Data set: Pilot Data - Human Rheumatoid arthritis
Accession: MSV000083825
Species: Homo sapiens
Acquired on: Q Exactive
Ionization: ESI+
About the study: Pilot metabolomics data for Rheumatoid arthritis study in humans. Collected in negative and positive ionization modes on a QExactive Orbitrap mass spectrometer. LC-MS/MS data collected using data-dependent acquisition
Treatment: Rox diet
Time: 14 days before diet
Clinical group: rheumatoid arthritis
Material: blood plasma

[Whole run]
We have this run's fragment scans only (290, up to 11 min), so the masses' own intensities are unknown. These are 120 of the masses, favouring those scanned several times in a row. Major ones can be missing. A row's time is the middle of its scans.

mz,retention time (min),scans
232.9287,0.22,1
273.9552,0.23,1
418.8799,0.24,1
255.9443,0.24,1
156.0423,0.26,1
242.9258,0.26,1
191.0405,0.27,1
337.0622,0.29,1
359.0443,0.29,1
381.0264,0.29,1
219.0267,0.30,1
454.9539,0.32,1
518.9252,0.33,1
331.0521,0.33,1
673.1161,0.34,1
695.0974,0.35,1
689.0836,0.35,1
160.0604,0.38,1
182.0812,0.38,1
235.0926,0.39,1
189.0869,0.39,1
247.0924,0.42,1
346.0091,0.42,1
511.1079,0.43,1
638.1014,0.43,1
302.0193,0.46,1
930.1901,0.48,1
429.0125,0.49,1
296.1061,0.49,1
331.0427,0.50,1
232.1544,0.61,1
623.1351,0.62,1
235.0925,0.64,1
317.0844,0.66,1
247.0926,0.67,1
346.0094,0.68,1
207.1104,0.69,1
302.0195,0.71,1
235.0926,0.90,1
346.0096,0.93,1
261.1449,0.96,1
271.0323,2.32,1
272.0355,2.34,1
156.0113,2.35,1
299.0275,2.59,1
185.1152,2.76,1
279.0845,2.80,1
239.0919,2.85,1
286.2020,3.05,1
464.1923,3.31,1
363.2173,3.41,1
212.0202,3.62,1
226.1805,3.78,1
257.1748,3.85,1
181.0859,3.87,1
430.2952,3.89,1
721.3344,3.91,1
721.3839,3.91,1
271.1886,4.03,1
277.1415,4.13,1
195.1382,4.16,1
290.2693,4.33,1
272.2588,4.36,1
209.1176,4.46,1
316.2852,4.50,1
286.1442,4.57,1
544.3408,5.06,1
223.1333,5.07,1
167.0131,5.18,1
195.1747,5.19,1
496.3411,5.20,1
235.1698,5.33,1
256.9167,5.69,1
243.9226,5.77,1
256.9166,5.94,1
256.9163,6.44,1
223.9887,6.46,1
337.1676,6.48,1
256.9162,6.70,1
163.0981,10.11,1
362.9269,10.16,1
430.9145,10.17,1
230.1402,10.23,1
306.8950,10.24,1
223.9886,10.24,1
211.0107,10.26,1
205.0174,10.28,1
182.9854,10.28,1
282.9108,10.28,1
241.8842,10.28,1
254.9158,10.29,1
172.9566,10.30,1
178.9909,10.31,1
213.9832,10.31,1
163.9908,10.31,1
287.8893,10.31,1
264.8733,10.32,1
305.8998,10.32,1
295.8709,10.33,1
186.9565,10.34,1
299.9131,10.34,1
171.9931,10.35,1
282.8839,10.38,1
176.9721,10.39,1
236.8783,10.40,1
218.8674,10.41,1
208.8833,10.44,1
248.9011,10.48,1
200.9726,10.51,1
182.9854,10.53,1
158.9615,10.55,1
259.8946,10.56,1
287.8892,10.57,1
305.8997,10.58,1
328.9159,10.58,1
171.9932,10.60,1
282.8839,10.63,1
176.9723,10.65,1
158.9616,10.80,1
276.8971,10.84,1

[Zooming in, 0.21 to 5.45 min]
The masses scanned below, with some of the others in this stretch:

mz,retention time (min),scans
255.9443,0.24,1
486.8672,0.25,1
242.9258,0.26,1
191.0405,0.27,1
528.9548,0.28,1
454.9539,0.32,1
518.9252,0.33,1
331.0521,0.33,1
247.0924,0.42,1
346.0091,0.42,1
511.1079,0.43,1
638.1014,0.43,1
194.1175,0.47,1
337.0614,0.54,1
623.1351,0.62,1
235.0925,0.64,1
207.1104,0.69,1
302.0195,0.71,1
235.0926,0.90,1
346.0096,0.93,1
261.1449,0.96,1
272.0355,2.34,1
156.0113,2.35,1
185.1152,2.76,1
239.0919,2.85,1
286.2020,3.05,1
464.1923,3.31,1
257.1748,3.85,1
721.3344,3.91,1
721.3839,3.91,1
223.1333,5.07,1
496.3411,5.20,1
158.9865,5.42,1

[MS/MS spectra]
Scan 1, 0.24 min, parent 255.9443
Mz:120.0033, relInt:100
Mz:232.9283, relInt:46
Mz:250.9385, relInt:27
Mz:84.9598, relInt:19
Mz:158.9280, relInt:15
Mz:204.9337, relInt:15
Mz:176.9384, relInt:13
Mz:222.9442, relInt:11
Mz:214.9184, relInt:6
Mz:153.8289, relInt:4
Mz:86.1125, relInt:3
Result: Likely inorganic or metal-containing ion. Confidence 0.80.

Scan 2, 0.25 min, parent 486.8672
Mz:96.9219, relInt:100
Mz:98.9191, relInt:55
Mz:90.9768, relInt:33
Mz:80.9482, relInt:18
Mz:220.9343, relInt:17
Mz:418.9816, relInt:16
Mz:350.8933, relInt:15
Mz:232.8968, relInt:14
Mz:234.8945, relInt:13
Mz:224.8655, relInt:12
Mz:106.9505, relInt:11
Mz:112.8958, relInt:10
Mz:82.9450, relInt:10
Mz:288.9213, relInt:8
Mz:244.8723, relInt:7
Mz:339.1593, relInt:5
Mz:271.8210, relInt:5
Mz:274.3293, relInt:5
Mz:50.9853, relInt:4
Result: Likely inorganic or metal-containing ion. Confidence 0.80.

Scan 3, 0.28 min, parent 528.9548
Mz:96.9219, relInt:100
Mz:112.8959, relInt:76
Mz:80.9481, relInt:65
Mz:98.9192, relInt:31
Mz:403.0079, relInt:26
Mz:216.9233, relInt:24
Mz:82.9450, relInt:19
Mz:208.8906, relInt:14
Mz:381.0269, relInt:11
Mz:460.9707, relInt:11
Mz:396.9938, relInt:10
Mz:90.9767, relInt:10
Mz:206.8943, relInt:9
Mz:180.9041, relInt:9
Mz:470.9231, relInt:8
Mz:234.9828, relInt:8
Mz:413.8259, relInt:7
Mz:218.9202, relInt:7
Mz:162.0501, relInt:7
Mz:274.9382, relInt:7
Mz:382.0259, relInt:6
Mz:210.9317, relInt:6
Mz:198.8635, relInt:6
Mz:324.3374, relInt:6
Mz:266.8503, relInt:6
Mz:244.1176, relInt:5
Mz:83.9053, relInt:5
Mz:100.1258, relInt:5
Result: Likely inorganic or metal-containing ion. Confidence 0.65.

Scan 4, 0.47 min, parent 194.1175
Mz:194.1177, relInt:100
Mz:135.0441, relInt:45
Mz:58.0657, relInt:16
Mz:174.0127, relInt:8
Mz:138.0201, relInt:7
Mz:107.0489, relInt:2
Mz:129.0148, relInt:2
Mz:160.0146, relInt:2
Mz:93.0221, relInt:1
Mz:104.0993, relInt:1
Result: C11H16NO2+; most likely C11H16NO2 as [M]+. No structure assigned. Confidence 0.77.
Possible structures for C11H16NO2 [M]+ (probability): (4-carboxyphenyl)methyl-trimethylazanium, C[N+](C)(C)Cc1ccc(C(=O)O)cc1 0.48 | (3-carboxyphenyl)methyl-trimethylazanium, C[N+](C)(C)Cc1cccc(C(=O)O)c1 0.03 | something else 0.49
Assigned peaks: 58.0657 C3H8N+ | 107.0489 C7H7O+ loss of C4H9NO | 135.0441 C8H7O2+ loss of C3H9N | 194.1177 C11H16NO2+ (precursor)

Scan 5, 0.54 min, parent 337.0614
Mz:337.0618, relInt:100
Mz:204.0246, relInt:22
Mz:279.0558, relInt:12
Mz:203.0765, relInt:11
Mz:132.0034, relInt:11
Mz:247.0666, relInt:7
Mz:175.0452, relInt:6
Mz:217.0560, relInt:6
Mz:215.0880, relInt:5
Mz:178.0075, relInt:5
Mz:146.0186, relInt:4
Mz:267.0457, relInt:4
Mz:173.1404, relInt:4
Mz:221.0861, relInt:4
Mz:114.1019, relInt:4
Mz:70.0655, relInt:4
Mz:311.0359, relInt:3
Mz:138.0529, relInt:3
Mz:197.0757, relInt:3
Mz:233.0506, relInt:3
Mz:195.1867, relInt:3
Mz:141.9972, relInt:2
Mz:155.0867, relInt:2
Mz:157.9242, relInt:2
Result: C13H13N4O5S+; most likely C13H12N4O5S as [M+H]+. No structure assigned. A better scan would help confirm this. Confidence 0.78.
Assigned peaks: 70.0655 C4H8N+ | 146.0186 C9H6S+• | 175.0452 C10H9NS+• | 178.0075 C7H4N3OS+ | 203.0765 C12H13NS+• | 204.0246 C11H8O2S+• | 221.0861 C10H13N4S+ | 233.0506 C12H11NO2S+• | 279.0558 C11H11N4O3S+ loss of C2H2O2 | 337.0618 C13H13N4O5S+ (precursor)

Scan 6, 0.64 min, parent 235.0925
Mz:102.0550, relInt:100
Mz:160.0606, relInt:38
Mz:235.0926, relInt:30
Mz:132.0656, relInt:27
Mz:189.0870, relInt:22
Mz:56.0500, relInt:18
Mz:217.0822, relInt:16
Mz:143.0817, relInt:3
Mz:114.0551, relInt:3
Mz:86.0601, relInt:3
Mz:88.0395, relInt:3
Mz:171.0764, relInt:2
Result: [M+H]+ of C8H14N2O6, probably Ethylenediaminetriacetic acid, O=C(O)CNCCN(CC(=O)O)CC(=O)O. Confidence 0.71.
Possible structures for C8H14N2O6 [M+H]+ (probability): Ethylenediaminetriacetic acid, O=C(O)CNCCN(CC(=O)O)CC(=O)O 0.71 | something else 0.29
Assigned peaks: 56.0500 C3H6N+ | 102.0550 C4H8NO2+ (piece *CCNCC(=O)O) | 132.0656 C5H10NO3+ | 160.0606 C6H10NO4+ (piece *CCN(CC(=O)O)CC(=O)O) | 189.0870 C7H13N2O4+ loss of CH2O2 | 217.0822 C8H13N2O5+ loss of H2O | 235.0926 C8H15N2O6+ (precursor)

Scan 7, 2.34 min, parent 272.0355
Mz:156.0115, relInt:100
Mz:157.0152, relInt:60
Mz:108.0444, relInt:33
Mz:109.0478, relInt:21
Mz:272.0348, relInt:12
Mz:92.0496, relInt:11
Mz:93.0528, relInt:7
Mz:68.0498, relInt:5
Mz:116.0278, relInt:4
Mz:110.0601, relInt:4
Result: [M+H]+ of C9H10N4O2S2, probably sulfamethizole, Cc1nnc(NS(=O)(=O)c2ccc(N)cc2)s1. Confidence 0.86. Class: Benzene and substituted derivatives. What was isolated is the M+1 isotope of that ion.

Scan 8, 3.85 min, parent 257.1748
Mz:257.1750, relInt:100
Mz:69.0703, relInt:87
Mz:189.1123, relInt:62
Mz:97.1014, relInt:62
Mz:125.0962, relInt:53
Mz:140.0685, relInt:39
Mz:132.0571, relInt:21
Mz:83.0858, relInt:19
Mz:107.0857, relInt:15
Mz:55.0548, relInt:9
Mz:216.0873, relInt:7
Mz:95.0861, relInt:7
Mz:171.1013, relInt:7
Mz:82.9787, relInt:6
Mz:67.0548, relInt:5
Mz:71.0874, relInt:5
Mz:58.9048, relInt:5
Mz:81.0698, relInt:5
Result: C14H25O4+; most likely C14H24O4 as [M+H]+. No structure assigned. Confidence 0.83.
Possible structures for C14H24O4 [M+H]+ (probability): 1,7-dioxacyclohexadecane-8,16-dione, O=C1CCCCCCCC(=O)OCCCCCO1 0.30 | 3,3-dimethyl-1,5-dioxacyclotetradecane-6,14-dione, CC1(C)COC(=O)CCCCCCCC(=O)OC1 0.24 | something else 0.46
Assigned peaks: 55.0548 C4H7+ | 67.0548 C5H7+ | 69.0703 C5H9+ | 81.0698 C6H9+ | 83.0858 C6H11+ | 95.0861 C7H11+ | 97.1014 C7H13+ | 107.0857 C8H11+ | 125.0962 C8H13O+ | 132.0571 C9H8O+• | 171.1013 C9H15O3+ loss of C5H10O | 189.1123 C9H17O4+ loss of C5H8 | 257.1750 C14H25O4+ (precursor)

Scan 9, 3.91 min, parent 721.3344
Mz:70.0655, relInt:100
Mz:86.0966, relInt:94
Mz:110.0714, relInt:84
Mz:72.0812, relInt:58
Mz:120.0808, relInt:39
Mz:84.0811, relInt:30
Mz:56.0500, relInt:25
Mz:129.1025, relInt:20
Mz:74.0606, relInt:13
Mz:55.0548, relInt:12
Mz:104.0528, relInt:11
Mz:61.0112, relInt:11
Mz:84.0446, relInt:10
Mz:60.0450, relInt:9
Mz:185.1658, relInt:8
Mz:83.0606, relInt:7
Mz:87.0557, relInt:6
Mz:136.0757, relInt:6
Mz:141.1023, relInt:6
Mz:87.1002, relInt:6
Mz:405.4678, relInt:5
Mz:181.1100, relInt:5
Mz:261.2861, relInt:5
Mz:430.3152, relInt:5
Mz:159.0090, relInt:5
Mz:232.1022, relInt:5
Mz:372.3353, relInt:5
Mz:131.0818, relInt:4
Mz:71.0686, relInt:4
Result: Not annotated.

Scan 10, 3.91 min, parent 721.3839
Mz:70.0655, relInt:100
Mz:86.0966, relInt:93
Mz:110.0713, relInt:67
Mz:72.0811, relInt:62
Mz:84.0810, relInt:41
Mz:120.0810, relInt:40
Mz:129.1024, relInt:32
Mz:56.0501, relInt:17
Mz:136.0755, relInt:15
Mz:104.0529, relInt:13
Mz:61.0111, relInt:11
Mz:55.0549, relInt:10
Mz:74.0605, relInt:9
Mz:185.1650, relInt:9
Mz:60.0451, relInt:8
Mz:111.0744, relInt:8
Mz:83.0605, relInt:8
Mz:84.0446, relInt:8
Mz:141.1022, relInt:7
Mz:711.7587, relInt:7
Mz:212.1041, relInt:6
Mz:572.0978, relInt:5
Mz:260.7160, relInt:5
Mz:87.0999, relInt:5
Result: Not annotated.

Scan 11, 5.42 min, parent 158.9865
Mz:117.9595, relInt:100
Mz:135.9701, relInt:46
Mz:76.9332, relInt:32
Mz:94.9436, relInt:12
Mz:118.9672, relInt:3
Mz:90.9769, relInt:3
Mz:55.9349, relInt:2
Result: Likely inorganic or metal-containing ion. Confidence 0.80.

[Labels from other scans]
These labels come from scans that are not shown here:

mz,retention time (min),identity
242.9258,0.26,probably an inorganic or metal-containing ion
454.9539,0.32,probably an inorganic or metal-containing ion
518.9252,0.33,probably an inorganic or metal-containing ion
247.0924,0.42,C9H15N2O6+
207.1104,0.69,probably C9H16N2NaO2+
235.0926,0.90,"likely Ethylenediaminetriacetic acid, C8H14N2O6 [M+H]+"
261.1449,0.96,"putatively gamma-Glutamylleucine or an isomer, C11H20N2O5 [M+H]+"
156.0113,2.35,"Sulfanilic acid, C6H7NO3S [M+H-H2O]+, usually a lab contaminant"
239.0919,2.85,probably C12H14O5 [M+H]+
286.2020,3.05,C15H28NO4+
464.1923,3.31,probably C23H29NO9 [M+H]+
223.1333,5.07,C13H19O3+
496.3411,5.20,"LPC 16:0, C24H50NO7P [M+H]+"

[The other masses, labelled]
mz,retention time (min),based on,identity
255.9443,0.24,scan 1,probably an inorganic or metal-containing ion
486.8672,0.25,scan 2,probably an inorganic or metal-containing ion
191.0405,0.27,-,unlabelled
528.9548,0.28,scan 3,probably an inorganic or metal-containing ion
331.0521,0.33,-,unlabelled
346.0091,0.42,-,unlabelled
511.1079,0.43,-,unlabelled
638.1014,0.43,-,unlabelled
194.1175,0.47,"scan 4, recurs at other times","probably C11H16NO2 [M]+ (perhaps background, or a peak's tail)"
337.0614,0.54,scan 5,probably C13H12N4O5S [M+H]+
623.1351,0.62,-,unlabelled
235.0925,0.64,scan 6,"likely Ethylenediaminetriacetic acid, C8H14N2O6 [M+H]+"
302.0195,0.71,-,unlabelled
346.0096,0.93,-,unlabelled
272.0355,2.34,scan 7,perhaps an isotope peak of C9H11N4O2S2+
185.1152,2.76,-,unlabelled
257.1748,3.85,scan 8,probably C14H24O4 [M+H]+
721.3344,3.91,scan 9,unlabelled
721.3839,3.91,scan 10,unlabelled
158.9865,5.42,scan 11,probably an inorganic or metal-containing ion